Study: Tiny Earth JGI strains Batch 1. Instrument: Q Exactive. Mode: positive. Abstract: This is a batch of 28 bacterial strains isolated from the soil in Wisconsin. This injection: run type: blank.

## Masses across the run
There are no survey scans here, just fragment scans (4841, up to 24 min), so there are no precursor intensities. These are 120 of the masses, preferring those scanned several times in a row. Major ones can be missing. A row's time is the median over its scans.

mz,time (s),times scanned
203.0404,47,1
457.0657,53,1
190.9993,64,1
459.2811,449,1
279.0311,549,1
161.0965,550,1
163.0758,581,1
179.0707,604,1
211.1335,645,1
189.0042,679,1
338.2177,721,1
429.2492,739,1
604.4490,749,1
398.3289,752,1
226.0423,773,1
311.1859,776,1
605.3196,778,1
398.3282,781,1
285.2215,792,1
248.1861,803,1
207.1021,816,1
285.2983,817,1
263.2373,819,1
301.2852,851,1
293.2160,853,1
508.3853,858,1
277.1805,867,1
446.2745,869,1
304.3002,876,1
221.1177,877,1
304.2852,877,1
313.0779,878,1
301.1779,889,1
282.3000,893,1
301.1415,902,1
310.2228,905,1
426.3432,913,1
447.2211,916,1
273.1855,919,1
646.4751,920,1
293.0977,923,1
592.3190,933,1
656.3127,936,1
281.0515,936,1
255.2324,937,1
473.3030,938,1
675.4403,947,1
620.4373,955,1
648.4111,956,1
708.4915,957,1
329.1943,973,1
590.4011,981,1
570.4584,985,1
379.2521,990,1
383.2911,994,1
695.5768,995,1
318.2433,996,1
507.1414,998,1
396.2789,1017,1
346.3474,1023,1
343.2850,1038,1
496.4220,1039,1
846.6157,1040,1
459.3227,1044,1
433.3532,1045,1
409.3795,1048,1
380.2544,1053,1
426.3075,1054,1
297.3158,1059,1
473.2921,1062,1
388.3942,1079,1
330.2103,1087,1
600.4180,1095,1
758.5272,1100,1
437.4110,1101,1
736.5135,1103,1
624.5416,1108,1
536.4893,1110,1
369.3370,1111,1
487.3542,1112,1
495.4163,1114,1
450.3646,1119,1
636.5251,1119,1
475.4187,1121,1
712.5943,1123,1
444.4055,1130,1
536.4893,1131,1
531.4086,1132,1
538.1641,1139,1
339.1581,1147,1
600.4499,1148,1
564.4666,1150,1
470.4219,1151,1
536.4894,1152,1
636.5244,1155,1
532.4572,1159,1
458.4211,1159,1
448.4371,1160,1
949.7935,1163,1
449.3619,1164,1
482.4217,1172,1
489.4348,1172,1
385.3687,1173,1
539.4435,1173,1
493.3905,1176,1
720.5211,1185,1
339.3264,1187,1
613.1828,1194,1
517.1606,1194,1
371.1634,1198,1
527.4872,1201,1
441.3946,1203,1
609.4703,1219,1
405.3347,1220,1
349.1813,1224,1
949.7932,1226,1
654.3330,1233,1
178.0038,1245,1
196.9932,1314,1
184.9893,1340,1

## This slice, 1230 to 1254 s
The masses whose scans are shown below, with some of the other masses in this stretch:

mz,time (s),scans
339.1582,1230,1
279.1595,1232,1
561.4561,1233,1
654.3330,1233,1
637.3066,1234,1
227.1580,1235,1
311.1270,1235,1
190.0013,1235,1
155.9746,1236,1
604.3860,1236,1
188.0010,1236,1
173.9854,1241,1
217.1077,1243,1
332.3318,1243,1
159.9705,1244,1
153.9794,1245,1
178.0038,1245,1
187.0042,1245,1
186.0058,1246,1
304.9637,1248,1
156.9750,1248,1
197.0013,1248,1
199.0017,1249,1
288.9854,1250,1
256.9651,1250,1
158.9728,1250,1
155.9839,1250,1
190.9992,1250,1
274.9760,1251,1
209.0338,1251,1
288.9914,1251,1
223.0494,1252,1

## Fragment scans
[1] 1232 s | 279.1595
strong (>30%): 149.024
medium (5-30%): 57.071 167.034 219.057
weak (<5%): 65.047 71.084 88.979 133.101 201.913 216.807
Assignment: [M+H]+ of C16H22O4; probably Dibutyl phthalate, CCCCOC(=O)c1ccccc1C(=O)OCCCC or a near isomer. (p = 0.80). Likely class: Benzene and substituted derivatives.
Assigned peaks:
- 57.071: C4H9+
- 149.024: C8H5O3+
- 167.034: C8H7O4+

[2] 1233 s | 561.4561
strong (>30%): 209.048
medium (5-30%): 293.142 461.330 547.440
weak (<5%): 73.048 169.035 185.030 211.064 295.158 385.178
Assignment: Tentative formulas, best first: C32H65O5S+, score 0.18; C34H62N2O2P+, score 0.11. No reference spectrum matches.

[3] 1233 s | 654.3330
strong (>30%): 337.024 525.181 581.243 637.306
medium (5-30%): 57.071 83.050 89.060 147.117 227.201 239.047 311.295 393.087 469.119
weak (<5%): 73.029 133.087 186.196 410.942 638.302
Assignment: Tentatively CC(C)(C)c1ccc(OP2(=O)OCC3(CO2)COP(=O)(Oc2ccc(C(C)(C)C)cc2C(C)(C)C)OC3)c(C(C)(C)C)c1 (C33H50O8P2, [M+NH4]+). (p = 0.65). Likely class: Organic phosphoric acids and derivatives.
Structure candidates for C33H50O8P2 [M+NH4]+, most likely first:
- CC(C)(C)c1ccc(OP2(=O)OCC3(CO2)COP(=O)(Oc2ccc(C(C)(C)C)cc2C(C)(C)C)OC3)c(C(C)(C)C)c1: 65%
- none of these: 35%
Assigned peaks:
- 57.071: C4H9+
- 83.050: C5H7O+
- 147.117: C11H15+
- 227.201: C14H27O2+
- 239.047: C11H12O4P+
- 311.295: C20H39O2+
- 337.024: C11H15O8P2+
- 393.087: C15H23O8P2+
- 469.119: C21H27O8P2+
- 525.181: C25H35O8P2+
- 581.243: C29H43O8P2+ (loss of C4H11N)
- 637.306: C33H51O8P2+ (loss of NH3)

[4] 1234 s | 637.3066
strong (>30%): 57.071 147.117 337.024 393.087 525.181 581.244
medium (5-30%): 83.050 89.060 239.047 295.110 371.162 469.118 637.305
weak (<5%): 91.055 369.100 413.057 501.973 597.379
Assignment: Appears at about the same time as scan 3, and together they fit one molecule, C33H50O8P2, as [M+NH4]+ there and [M+H]+ here. Tentatively CC(C)(C)c1ccc(OP2(=O)OCC3(CO2)COP(=O)(Oc2ccc(C(C)(C)C)cc2C(C)(C)C)OC3)c(C(C)(C)C)c1 (C33H50O8P2, [M+H]+). (p = 0.65). Likely class: Organic phosphoric acids and derivatives.
Structure candidates for C33H50O8P2 [M+H]+, most likely first:
- CC(C)(C)c1ccc(OP2(=O)OCC3(CO2)COP(=O)(Oc2ccc(C(C)(C)C)cc2C(C)(C)C)OC3)c(C(C)(C)C)c1: 65%
- none of these: 35%
Assigned peaks:
- 57.071: C4H9+
- 83.050: C5H7O+
- 147.117: C11H15+
- 239.047: C11H12O4P+
- 295.110: C15H20O4P+
- 337.024: C11H15O8P2+
- 393.087: C15H23O8P2+
- 413.057: C17H19O8P2+
- 469.118: C21H27O8P2+
- 525.181: C25H35O8P2+
- 581.244: C29H43O8P2+ (loss of C4H8)
- 637.305: C33H51O8P2+ (precursor)

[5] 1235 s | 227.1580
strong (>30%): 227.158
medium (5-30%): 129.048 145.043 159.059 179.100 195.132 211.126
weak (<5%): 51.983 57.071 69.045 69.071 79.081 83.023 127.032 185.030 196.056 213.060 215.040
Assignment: Neutral losses: CH4O to 195.132. Fragments with one fitting formula: 57.071 C4H9+. Formula: undetermined. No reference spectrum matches.

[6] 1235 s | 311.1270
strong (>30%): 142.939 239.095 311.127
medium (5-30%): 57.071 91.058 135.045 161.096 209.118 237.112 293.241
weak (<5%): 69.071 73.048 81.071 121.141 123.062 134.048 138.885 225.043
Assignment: Fragments with one fitting formula: 81.071 C6H9+, 69.071 C5H9+, 57.071 C4H9+. Formula: undetermined. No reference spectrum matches.

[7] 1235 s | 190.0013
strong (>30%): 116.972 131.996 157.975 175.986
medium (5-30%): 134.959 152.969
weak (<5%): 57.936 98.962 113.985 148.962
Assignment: Likely inorganic or metal-containing ion. (p = 0.80)

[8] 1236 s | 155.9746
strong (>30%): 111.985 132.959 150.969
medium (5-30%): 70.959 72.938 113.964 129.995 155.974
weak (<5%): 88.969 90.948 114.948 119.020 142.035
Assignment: Likely inorganic or metal-containing ion. (p = 0.80)

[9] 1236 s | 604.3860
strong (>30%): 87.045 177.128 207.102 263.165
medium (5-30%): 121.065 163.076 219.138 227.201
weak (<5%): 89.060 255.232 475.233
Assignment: Cc1cc(CCC(=O)OCCOCCOCCOC(=O)CCc2cc(C)c(O)c(C(C)(C)C)c2)cc(C(C)(C)C)c1O or a close isomer (C34H50O8, [M+NH4]+). (p = 0.93). Likely class: Benzene and substituted derivatives.
Structure candidates for C34H50O8 [M+NH4]+, most likely first:
- Cc1cc(CCC(=O)OCCOCCOCCOC(=O)CCc2cc(C)c(O)c(C(C)(C)C)c2)cc(C(C)(C)C)c1O: 42%
- none of these: 58%
Assigned peaks:
- 87.045: C4H7O2+
- 121.065: C8H9O+
- 163.076: C10H11O2+
- 177.128: C12H17O+
- 207.102: C12H15O3+
- 219.138: C14H19O2+
- 227.201: C14H27O2+
- 255.232: C16H31O2+
- 263.165: C16H23O3+

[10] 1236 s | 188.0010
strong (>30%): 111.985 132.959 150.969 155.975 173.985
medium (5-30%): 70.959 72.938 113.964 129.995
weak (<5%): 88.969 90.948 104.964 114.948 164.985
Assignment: Likely inorganic or metal-containing ion. (p = 0.80)

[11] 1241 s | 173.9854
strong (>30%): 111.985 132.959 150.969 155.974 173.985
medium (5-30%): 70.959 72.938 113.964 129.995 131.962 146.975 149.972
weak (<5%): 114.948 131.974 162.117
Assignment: Likely inorganic or metal-containing ion. (p = 0.80)

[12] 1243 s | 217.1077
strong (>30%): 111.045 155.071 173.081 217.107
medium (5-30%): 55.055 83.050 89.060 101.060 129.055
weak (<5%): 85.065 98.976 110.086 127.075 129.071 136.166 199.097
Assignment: Tentatively Lactone G (AA-DEG), O=C1CCCCC(=O)OCCOCCO1 (C10H16O5, [M+H]+). (p = 0.62).
Structure candidates for C10H16O5 [M+H]+, most likely first:
- Lactone G (AA-DEG), O=C1CCCCC(=O)OCCOCCO1: 62%
- none of these: 38%
Assigned peaks:
- 55.055: C4H7+
- 83.050: C5H7O+
- 85.065: C5H9O+
- 89.060: C4H9O2+
- 101.060: C5H9O2+
- 111.045: C6H7O2+
- 129.055: C6H9O3+ (loss of C4H8O2)
- 155.071: C8H11O3+ (loss of C2H6O2)
- 173.081: C8H13O4+ (loss of C2H4O)
- 199.097: C10H15O4+ (loss of H2O)
- 217.107: C10H17O5+ (precursor)

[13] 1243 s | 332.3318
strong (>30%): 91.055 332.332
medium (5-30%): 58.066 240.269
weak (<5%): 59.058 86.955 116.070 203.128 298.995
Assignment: Ion formula C23H42N+; adduct and structure open. (p = 1.00). Likely class: Benzene and substituted derivatives.
Assigned peaks:
- 58.066: C3H8N+
- 91.055: C7H7+
- 240.269: C16H34N+ (loss of C7H8)
- 332.332: C23H42N+ (precursor)

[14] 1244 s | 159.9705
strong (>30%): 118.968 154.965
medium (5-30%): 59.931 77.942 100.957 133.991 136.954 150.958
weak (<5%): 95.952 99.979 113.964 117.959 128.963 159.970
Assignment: Likely inorganic or metal-containing ion. (p = 0.80)

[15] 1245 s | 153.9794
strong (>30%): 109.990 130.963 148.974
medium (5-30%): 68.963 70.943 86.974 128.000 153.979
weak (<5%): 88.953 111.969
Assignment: Likely inorganic or metal-containing ion. (p = 0.80)

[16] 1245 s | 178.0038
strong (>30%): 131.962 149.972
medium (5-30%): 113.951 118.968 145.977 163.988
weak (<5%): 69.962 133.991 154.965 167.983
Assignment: Neutral losses: C2H4 to 149.972, CH4O to 145.977, C2H6O to 131.962. Formula: undetermined. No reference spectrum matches.

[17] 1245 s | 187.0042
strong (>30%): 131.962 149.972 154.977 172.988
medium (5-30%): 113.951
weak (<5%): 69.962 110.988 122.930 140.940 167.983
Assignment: Likely inorganic or metal-containing ion. (p = 0.65)

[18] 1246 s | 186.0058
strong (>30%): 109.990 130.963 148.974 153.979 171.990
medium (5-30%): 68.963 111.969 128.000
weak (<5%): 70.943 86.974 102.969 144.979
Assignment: Likely inorganic or metal-containing ion. (p = 0.80)

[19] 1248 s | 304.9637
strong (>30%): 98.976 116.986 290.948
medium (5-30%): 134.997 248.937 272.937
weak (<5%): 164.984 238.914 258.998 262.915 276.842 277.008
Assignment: Likely inorganic or metal-containing ion. (p = 0.80)

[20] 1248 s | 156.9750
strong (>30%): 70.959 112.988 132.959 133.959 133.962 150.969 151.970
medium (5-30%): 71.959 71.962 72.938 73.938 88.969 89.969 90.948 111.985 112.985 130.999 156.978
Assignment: Likely inorganic or metal-containing ion. (p = 0.80)

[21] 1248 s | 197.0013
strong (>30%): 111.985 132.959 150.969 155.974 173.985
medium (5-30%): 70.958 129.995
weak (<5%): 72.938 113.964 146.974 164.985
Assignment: Likely inorganic or metal-containing ion. (p = 0.80)

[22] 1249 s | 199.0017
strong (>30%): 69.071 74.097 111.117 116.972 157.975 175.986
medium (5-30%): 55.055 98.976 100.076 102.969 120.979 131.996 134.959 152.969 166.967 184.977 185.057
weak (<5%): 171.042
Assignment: Formula: undetermined. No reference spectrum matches.

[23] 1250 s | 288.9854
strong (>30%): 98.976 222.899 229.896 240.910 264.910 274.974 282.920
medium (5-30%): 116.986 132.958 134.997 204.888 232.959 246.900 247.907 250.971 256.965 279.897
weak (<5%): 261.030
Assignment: Likely inorganic or metal-containing ion. (p = 0.65)

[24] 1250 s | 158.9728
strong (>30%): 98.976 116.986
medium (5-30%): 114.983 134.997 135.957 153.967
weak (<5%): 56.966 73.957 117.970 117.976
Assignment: Likely inorganic or metal-containing ion. (p = 0.80)

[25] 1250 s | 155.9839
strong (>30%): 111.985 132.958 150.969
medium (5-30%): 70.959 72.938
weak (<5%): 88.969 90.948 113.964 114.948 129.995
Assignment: Likely inorganic or metal-containing ion. (p = 0.80)

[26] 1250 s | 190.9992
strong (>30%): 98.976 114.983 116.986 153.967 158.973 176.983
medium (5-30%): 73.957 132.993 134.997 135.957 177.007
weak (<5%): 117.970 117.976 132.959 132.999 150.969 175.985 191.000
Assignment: Likely inorganic or metal-containing ion. (p = 0.80)

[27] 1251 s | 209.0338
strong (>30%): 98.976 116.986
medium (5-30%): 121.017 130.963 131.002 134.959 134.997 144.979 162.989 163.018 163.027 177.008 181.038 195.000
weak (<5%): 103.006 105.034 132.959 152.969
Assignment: Reads as calcium adduct ion (CaC5H13O6+). A better scan would help confirm this. (p = 0.84)

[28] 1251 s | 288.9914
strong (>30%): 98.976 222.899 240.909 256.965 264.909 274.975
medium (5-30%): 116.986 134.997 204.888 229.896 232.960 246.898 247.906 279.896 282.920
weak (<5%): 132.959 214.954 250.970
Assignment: Likely inorganic or metal-containing ion. (p = 0.65)

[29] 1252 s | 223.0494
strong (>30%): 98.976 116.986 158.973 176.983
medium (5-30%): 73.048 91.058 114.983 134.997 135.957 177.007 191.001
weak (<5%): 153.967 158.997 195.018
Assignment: Reads as calcium adduct ion (CaC6H15O6+). (p = 0.97)

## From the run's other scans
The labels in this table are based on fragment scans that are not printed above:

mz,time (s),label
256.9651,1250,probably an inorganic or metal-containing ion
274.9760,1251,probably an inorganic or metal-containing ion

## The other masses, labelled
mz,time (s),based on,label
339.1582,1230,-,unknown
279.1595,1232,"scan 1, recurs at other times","likely Dibutyl phthalate or an isomer, C16H22O4 [M+H]+, usually a lab contaminant (perhaps background, or a peak's tail)"
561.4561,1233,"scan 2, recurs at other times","unknown (perhaps background, or a peak's tail)"
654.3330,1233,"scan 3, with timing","probably [M+NH4]+ of the molecule that gives 637.3066 (C33H50O8P2), usually a lab contaminant"
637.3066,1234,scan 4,"tentatively CC(C)(C)c1ccc(OP2(=O)OCC3(CO2)COP(=O)(Oc2ccc(C(C)(C)C)cc2C(C)(C)C)OC3)c(C(C)(C)C)c1, C33H50O8P2 [M+H]+, usually a lab contaminant"
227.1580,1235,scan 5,unknown
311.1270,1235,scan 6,unknown
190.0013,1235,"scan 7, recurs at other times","probably an inorganic or metal-containing ion (perhaps background, or a peak's tail)"
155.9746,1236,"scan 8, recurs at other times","probably an inorganic or metal-containing ion (perhaps background, or a peak's tail)"
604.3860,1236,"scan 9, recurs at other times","Cc1cc(CCC(=O)OCCOCCOCCOC(=O)CCc2cc(C)c(O)c(C(C)(C)C)c2)cc(C(C)(C)C)c1O or an isomer, C34H50O8 [M+NH4]+, usually a lab contaminant (perhaps background, or a peak's tail)"
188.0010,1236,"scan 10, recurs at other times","probably an inorganic or metal-containing ion (perhaps background, or a peak's tail)"
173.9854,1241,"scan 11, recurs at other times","probably an inorganic or metal-containing ion (perhaps background, or a peak's tail)"
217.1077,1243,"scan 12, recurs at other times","tentatively Lactone G (AA-DEG), C10H16O5 [M+H]+, usually a lab contaminant (perhaps background, or a peak's tail)"
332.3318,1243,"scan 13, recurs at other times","C23H42N+ (perhaps background, or a peak's tail)"
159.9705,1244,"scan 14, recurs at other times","probably an inorganic or metal-containing ion (perhaps background, or a peak's tail)"
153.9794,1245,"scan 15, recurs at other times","probably an inorganic or metal-containing ion (perhaps background, or a peak's tail)"
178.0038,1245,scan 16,unknown
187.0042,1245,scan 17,probably an inorganic or metal-containing ion
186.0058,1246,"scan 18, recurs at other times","probably an inorganic or metal-containing ion (perhaps background, or a peak's tail)"
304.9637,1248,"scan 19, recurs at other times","probably an inorganic or metal-containing ion (perhaps background, or a peak's tail)"
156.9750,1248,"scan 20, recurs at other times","probably an inorganic or metal-containing ion (perhaps background, or a peak's tail)"
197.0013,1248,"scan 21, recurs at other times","probably an inorganic or metal-containing ion (perhaps background, or a peak's tail)"
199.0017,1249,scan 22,unknown
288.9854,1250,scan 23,probably an inorganic or metal-containing ion
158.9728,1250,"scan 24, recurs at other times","probably an inorganic or metal-containing ion (perhaps background, or a peak's tail)"
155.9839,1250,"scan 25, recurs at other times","probably an inorganic or metal-containing ion (perhaps background, or a peak's tail)"
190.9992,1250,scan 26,probably an inorganic or metal-containing ion
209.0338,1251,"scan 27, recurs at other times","probably a calcium adduct ion (perhaps background, or a peak's tail)"
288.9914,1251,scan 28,probably an inorganic or metal-containing ion
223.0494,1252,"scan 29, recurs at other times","probably a calcium adduct ion (perhaps background, or a peak's tail)"

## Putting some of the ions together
- At 1234 s, 2 masses probably come from one molecule, tentatively CC(C)(C)c1ccc(OP2(=O)OCC3(CO2)COP(=O)(Oc2ccc(C(C)(C)C)cc2C(C)(C)C)OC3)c(C(C)(C)C)c1 (C33H50O8P2), usually a lab contaminant: 637.3066 [M+H]+ and 654.3330 [M+NH4]+.